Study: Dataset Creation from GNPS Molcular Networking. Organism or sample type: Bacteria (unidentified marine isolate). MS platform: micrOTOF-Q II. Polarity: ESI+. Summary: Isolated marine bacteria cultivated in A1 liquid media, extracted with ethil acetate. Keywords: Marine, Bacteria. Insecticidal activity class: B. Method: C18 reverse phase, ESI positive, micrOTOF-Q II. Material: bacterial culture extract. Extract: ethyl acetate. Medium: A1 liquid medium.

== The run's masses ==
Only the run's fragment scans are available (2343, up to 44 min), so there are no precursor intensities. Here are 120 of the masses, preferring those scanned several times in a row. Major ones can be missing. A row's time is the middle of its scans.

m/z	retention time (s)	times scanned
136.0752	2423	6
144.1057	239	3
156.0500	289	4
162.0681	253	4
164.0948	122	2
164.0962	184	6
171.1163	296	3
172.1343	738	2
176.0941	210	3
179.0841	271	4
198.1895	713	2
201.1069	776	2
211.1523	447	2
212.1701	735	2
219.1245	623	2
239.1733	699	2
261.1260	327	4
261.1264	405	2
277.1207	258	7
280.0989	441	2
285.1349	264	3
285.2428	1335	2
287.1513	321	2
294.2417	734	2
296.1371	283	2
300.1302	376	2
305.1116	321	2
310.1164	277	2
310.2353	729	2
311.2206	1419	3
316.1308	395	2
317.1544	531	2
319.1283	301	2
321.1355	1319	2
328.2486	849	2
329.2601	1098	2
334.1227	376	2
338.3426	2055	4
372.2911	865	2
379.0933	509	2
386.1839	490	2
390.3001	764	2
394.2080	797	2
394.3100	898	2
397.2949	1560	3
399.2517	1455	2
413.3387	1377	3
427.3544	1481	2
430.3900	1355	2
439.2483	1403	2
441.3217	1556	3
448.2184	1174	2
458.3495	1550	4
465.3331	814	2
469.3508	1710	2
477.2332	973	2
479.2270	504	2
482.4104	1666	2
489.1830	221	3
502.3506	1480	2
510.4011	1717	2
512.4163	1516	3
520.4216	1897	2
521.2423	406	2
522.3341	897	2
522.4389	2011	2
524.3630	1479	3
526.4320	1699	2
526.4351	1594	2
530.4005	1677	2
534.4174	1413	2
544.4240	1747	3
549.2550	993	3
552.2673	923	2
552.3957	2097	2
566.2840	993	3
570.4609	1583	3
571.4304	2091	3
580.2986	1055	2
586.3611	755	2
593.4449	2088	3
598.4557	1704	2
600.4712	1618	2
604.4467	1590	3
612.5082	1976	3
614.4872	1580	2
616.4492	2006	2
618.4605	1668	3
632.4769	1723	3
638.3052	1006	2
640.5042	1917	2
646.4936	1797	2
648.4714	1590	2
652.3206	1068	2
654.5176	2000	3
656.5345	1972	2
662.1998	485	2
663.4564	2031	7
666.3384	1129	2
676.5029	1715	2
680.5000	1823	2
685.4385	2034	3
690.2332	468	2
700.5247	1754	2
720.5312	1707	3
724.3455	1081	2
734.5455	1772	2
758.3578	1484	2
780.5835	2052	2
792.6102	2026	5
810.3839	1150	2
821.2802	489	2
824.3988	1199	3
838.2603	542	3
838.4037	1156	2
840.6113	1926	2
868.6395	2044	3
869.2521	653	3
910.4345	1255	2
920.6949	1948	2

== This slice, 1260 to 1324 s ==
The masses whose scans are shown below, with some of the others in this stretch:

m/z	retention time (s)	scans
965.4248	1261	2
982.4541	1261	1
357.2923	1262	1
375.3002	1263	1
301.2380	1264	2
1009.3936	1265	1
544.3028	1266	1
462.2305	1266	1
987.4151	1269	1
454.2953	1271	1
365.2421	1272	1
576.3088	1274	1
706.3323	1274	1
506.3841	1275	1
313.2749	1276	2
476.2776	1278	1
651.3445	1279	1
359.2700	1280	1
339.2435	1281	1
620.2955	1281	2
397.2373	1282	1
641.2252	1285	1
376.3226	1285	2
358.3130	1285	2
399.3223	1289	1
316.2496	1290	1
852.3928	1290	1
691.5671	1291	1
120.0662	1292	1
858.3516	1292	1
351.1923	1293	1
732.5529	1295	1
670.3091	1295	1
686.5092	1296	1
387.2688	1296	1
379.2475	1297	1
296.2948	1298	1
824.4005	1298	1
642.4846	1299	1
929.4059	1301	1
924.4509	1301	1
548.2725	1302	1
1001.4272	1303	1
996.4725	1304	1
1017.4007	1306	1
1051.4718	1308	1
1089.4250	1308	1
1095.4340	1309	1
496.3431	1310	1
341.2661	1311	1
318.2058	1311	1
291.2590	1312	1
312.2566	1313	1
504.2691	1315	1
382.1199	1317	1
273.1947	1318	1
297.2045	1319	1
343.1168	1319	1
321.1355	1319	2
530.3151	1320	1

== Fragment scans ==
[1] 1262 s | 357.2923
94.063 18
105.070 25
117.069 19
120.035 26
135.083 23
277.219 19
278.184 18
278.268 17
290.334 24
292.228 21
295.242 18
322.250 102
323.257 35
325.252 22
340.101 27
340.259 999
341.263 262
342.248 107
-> Ranked ion formulas (unconfirmed): C23H37N2O+ 0.11. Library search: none.

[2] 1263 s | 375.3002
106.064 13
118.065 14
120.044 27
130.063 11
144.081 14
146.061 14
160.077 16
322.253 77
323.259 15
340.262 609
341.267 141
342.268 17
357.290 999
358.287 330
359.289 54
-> Tentative composition C23H39N2O2+.
Peak assignments:
357.290: C23H37N2O+
340.262: C23H34NO+
322.253: C23H32N+

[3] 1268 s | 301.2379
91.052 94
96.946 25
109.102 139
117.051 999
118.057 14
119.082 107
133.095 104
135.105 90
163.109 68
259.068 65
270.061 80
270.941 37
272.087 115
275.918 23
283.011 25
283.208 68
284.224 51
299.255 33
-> Small ions: 109.102 C8H13+. No confident formula. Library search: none.

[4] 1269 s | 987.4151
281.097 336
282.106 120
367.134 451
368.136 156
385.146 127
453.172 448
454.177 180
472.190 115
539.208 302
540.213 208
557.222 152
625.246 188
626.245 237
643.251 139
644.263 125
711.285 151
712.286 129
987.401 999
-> Ion C44H68NaO23+, likely [M+Na]+ of C44H68O23; structure open. Likely class: Carboxylic acids and derivatives.
Ranked candidates for C44H68O23 [M+Na]+:
CC(O)CC(=O)OC(C)CC(=O)OC(C)CC(=O)OC(C)CC(=O)OC(C)CC(=O)OC(C)CC(=O)OC(C)CC(=O)OC(C)CC(=O)OC(C)CC(=O)OC(C)CC(=O)OC(C)CC(=O)O (in silico): 0.20
other: 0.80

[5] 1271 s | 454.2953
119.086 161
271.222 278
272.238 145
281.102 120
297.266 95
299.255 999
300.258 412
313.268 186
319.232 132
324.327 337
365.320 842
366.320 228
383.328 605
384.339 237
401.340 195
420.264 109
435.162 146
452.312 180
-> Tentative composition C21H45NO7P+.

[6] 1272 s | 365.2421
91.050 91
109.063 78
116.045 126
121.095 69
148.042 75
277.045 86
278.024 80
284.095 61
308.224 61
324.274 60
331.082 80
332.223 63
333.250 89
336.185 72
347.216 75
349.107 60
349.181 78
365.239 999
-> Small ions: 121.095 C4H13N2O2+. No confident formula. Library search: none.

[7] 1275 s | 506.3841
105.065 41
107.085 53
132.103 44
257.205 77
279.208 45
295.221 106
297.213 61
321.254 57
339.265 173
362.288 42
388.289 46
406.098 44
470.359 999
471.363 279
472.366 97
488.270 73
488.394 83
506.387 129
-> Ion C30H52NO5+, likely [M+H]+ of C30H51NO5; structure open. Likely class: Steroids and steroid derivatives.
Ranked candidates for C30H51NO5 [M+H]+:
leucinodeoxycholic acid, CC(C)CC(NC(=O)CCC(C)C1CCC2C3CCC4CC(O)CCC4(C)C3CC(O)C12C)C(=O)O: 0.20
COC(=O)C(NC(=O)CCC(C)C1CCC2C3C(O)CC4CC(O)CCC4(C)C3CCC12C)C(C)C: 0.06
CC(CCC(=O)NCCCCCC(=O)O)C1CCC2C3C(O)CC4CC(O)CCC4(C)C3CCC12C: 0.05
CC(C)C(CC(=O)O)NC(=O)CCC(C)C1CCC2C3C(O)CC4CC(O)CCC4(C)C3CCC12C: 0.04
CC(C)CC(NC(=O)CCC(C)C1CCC2C3CC(O)C4CC(O)CCC4(C)C3CCC12C)C(=O)O (in silico): 0.03
other: 0.62
Peak assignments:
506.387: precursor
470.359: C30H48NO3+
362.288: C19H40NO5+
132.103: C6H14NO2+
107.085: C8H11+

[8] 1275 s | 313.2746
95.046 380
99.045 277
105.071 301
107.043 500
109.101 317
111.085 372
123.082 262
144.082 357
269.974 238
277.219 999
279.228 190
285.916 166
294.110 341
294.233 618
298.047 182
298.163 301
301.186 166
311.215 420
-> Small ions: 109.101 C8H13+, 99.045 C5H7O2+. No confident formula. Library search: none.

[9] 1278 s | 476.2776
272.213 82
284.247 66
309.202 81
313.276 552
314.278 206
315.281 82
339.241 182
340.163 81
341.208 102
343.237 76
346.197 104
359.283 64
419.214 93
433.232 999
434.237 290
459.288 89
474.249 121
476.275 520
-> Probably LPE 16:0, C21H44NO7P, as [M+Na]+.
Peak assignments:
476.275: precursor
433.232: C19H39NaO7P+
419.214: C18H37NaO7P+

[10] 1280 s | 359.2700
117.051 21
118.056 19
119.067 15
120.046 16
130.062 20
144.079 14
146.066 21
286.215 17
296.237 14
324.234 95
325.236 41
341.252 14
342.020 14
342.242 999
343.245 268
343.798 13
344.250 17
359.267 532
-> Mass differences fit NH3 to 342.242. Ranked ion formulas (unconfirmed): C22H35N2O2+ 0.87. If right, neutral C22H34N2O2, [M+H]+. Assuming C22H35N2O2+: fragment formulas: 342.242 C22H32NO2+, 324.234 C22H30NO+. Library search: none.

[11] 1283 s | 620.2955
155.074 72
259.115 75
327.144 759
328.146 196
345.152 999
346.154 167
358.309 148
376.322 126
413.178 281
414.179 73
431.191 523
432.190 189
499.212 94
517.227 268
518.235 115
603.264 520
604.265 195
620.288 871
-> [M+NH4]+ of C28H42O14; best candidate, uncertain: CC1CC(=O)OC(C)CC(=O)OC(C)CC(=O)OC(C)CC(=O)OC(C)CC(=O)OC(C)CC(=O)OC(C)CC(=O)O1.
Ranked candidates for C28H42O14 [M+NH4]+:
CC1CC(=O)OC(C)CC(=O)OC(C)CC(=O)OC(C)CC(=O)OC(C)CC(=O)OC(C)CC(=O)OC(C)CC(=O)O1: 0.63
CCC1OC(=O)C(CC)OC(=O)C(CC)OC(=O)C(CC)OC(=O)C(CC)OC(=O)C(CC)OC(=O)C(CC)OC1=O: 0.04
other: 0.33
Peak assignments:
620.288: precursor
603.264: C28H43O14+
518.235: C27H36NO9+
517.227: C24H37O12+
499.212: C24H35O11+
431.191: C20H31O10+
413.178: C20H29O9+
376.322: C24H42NO2+
358.309: C24H40NO+
345.152: C16H25O8+
327.144: C16H23O7+
259.115: C12H19O6+

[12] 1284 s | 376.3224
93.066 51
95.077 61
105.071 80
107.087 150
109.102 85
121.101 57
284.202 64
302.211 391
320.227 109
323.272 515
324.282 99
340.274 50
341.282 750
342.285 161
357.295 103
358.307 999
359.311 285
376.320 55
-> [M+H]+ of C24H41NO2; a weak lead is CC(CCC(N)=O)C1CCC2C3CCC4CC(O)CCC4(C)C3CCC12C or something close to it. Likely class: Steroids and steroid derivatives.
Ranked candidates for C24H41NO2 [M+H]+:
CC(CCC(N)=O)C1CCC2C3CCC4CC(O)CCC4(C)C3CCC12C: 0.36
CC(CCC(N)=O)C1CCC2C3C(O)CC4CCCCC4(C)C3CCC12C: 0.17
other: 0.47
Peak assignments:
376.320: precursor
358.307: C24H40NO+
341.282: C24H37O+
323.272: C24H35+
121.101: C9H13+
109.102: C8H13+
107.087: C8H11+

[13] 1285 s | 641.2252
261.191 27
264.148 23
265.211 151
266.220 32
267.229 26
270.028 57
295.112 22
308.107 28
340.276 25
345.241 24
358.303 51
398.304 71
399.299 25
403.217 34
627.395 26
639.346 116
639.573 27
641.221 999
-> Appears at about the same time as scan 11, and together they fit one molecule, C28H42O14, as [M+NH4]+ there and [M+K]+ here. The ion is then C28H42KO14+.

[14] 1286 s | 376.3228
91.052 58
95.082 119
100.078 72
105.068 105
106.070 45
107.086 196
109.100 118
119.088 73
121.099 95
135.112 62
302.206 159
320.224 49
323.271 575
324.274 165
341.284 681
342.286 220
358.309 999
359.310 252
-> Mass differences fit H2O to 358.309, H2O + NH3 to 341.284. Ranked ion formulas (unconfirmed): C24H42NO2+ 0.91. If right, neutral C24H41NO2, [M+H]+. Assuming C24H42NO2+: peaks explained: 358.309 C24H40NO+, 341.284 C24H37O+, 323.271 C24H35+, 109.100 C8H13+, 107.086 C8H11+, 105.068 C8H9+, 91.052 C7H7+. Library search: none.

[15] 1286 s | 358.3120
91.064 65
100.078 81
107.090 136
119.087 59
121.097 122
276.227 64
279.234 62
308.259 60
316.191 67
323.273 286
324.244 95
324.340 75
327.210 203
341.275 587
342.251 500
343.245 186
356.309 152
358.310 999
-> Elutes with scan 12, and together they fit one molecule, C24H41NO2, as [M+H]+ there and [M+H-H2O]+ here. So this ion is probably C24H40NO+.

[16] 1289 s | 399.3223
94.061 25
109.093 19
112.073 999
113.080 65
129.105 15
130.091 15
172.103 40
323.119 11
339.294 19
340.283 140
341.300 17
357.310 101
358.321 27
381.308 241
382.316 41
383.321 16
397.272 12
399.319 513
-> Ion C22H43N2O4+; neutral C22H42N2O4, RDBE 3; structure open.
Peak assignments:
399.319: precursor
381.308: C22H41N2O3+
357.310: C20H41N2O3+
340.283: C20H38NO3+
112.073: C6H10NO+

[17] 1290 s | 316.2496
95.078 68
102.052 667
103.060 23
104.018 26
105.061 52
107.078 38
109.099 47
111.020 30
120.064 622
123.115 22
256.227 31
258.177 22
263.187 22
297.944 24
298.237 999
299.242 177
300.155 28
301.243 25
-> Composition C17H34NO4+; not identified further. Likely class: Carboxylic acids and derivatives.
Peak assignments:
298.237: C17H32NO3+
120.064: C4H10NO3+
109.099: C8H13+

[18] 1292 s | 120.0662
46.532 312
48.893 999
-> Composition C4H10NO3+; not identified further. May be an in-source fragment. Some main peaks are unassigned, so the spectrum may be mixed.

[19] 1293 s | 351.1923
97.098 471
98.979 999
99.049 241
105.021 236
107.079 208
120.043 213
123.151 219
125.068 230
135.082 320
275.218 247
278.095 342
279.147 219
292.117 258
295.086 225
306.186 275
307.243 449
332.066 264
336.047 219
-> Mass differences fit C3H9N to 292.117. Small ions: 107.079 C3H11N2O2+. No confident formula. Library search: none.

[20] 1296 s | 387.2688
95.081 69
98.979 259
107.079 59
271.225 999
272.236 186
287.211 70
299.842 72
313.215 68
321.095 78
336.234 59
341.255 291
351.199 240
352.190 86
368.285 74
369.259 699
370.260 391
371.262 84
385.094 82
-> Mass differences fit H2O to 369.259. Ranked ion formulas (unconfirmed): C20H39N2O3S+ 0.17. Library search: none.

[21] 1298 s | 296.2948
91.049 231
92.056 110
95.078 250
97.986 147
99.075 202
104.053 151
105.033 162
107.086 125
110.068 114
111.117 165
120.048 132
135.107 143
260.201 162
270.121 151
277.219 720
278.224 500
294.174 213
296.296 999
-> Small ions: 111.117 C8H15+. No confident formula. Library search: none.

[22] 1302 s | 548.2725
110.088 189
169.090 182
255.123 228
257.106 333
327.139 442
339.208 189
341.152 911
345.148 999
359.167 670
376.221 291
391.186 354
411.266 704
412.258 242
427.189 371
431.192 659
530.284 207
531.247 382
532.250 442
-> Mass differences fit NH3 to 531.247. Ranked ion formulas (unconfirmed): C31H38N3O6+ 0.10. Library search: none.

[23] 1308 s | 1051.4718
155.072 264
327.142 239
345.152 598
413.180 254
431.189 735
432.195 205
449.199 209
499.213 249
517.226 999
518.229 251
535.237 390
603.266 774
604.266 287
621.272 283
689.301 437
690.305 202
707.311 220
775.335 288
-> Tentative composition C48H75O25+. This ion alone may not settle the call.
Peak assignments:
707.311: C32H51O17+
621.272: C28H45O15+
603.266: C28H43O14+
431.189: C20H31O10+
413.180: C20H29O9+
345.152: C16H25O8+
327.142: C16H23O7+

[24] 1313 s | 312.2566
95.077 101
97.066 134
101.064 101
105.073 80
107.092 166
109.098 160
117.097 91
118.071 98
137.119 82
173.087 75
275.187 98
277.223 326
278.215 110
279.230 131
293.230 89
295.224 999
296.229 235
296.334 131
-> Small ions: 97.066 C6H9O+. No confident formula. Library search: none.

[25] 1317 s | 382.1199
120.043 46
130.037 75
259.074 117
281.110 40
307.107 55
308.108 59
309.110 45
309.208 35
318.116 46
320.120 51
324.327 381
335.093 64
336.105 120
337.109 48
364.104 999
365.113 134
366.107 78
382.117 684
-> Ion C23H16N3O3+, likely [M+H]+ of C23H15N3O3; structure open. This scan alone may not settle the call.
Peak assignments:
382.117: precursor
364.104: C23H14N3O2+
320.120: C22H14N3+
308.108: C22H14NO+
259.074: C18H11O2+
120.043: C7H6NO+

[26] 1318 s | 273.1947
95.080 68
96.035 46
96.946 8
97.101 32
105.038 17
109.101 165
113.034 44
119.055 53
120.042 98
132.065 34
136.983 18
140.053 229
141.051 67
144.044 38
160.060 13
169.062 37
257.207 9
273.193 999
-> Small ions: 109.101 C8H13+, 97.101 C7H13+. No confident formula. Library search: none.

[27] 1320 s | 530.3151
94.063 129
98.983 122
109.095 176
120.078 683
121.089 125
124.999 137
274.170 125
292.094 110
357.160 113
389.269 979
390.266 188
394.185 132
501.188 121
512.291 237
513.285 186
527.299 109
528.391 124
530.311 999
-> Mass differences fit NH3 to 513.285. No confident formula. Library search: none.

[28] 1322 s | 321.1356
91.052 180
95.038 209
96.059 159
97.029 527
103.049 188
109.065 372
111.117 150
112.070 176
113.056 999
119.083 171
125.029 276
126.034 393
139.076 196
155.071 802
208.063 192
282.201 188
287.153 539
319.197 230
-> Small ions: 111.117 C8H15+. No confident formula. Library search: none.

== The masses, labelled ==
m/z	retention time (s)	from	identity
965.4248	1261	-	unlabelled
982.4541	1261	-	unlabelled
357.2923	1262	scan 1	unlabelled
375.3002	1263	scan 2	tentatively C23H39N2O2+
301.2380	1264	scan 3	unlabelled
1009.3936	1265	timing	probably [M+2Na-H]+ of the molecule that gives 987.4151 (C44H68O23)
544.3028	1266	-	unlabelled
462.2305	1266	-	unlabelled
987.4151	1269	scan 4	probably C44H68O23 [M+Na]+
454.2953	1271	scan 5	tentatively C21H45NO7P+
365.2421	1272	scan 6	unlabelled
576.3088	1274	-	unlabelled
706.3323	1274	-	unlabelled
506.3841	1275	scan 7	probably C30H51NO5 [M+H]+
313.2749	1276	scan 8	unlabelled
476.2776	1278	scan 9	likely LPE 16:0, C21H44NO7P [M+Na]+
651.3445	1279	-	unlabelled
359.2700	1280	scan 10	unlabelled
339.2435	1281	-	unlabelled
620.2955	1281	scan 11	tentatively CC1CC(=O)OC(C)CC(=O)OC(C)CC(=O)OC(C)CC(=O)OC(C)CC(=O)OC(C)CC(=O)OC(C)CC(=O)O1, C28H42O14 [M+NH4]+, usually a lab contaminant
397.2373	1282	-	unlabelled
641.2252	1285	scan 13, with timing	probably [M+K]+ of the molecule that gives 620.2955 (C28H42O14), usually a lab contaminant
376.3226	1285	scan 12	tentatively CC(CCC(N)=O)C1CCC2C3CCC4CC(O)CCC4(C)C3CCC12C or an isomer, C24H41NO2 [M+H]+
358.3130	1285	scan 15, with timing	probably [M+H-H2O]+ of the molecule that gives 376.3226 (tentatively CC(CCC(N)=O)C1CCC2C3CCC4CC(O)CCC4(C)C3CCC12C or an isomer)
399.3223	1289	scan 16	C22H43N2O4+
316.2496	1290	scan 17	C17H34NO4+
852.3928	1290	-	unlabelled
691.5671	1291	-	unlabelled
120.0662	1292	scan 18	probably C4H10NO3+ (the spectrum may be mixed)
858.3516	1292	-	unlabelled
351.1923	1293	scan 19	unlabelled
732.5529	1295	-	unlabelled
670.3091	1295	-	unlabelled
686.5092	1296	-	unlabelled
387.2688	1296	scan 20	unlabelled
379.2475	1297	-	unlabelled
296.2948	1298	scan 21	unlabelled
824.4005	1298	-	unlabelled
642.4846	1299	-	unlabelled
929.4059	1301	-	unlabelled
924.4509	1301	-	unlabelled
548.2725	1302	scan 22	unlabelled
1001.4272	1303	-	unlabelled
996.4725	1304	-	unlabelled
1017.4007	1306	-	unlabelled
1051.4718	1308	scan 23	tentatively C48H75O25+
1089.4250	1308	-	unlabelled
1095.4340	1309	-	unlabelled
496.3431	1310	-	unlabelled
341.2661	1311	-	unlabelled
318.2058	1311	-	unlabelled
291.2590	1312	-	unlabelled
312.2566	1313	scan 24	unlabelled
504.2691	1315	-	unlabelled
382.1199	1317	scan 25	probably C23H15N3O3 [M+H]+
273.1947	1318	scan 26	unlabelled
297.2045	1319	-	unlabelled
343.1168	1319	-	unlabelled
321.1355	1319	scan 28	unlabelled
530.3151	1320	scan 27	unlabelled

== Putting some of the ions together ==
- At 1269 s, 2 masses probably come from one molecule, C44H68O23: 987.4151 [M+Na]+ and 1009.3936 [M+2Na-H]+.
- At 1281 s, 2 masses probably come from one molecule, tentatively CC1CC(=O)OC(C)CC(=O)OC(C)CC(=O)OC(C)CC(=O)OC(C)CC(=O)OC(C)CC(=O)OC(C)CC(=O)O1 (C28H42O14), usually a lab contaminant: 620.2955 [M+NH4]+ and 641.2252 [M+K]+.
- At 1285 s, 2 masses probably come from one molecule, tentatively CC(CCC(N)=O)C1CCC2C3CCC4CC(O)CCC4(C)C3CCC12C or an isomer (C24H41NO2): 376.3226 [M+H]+ and 358.3130 [M+H-H2O]+.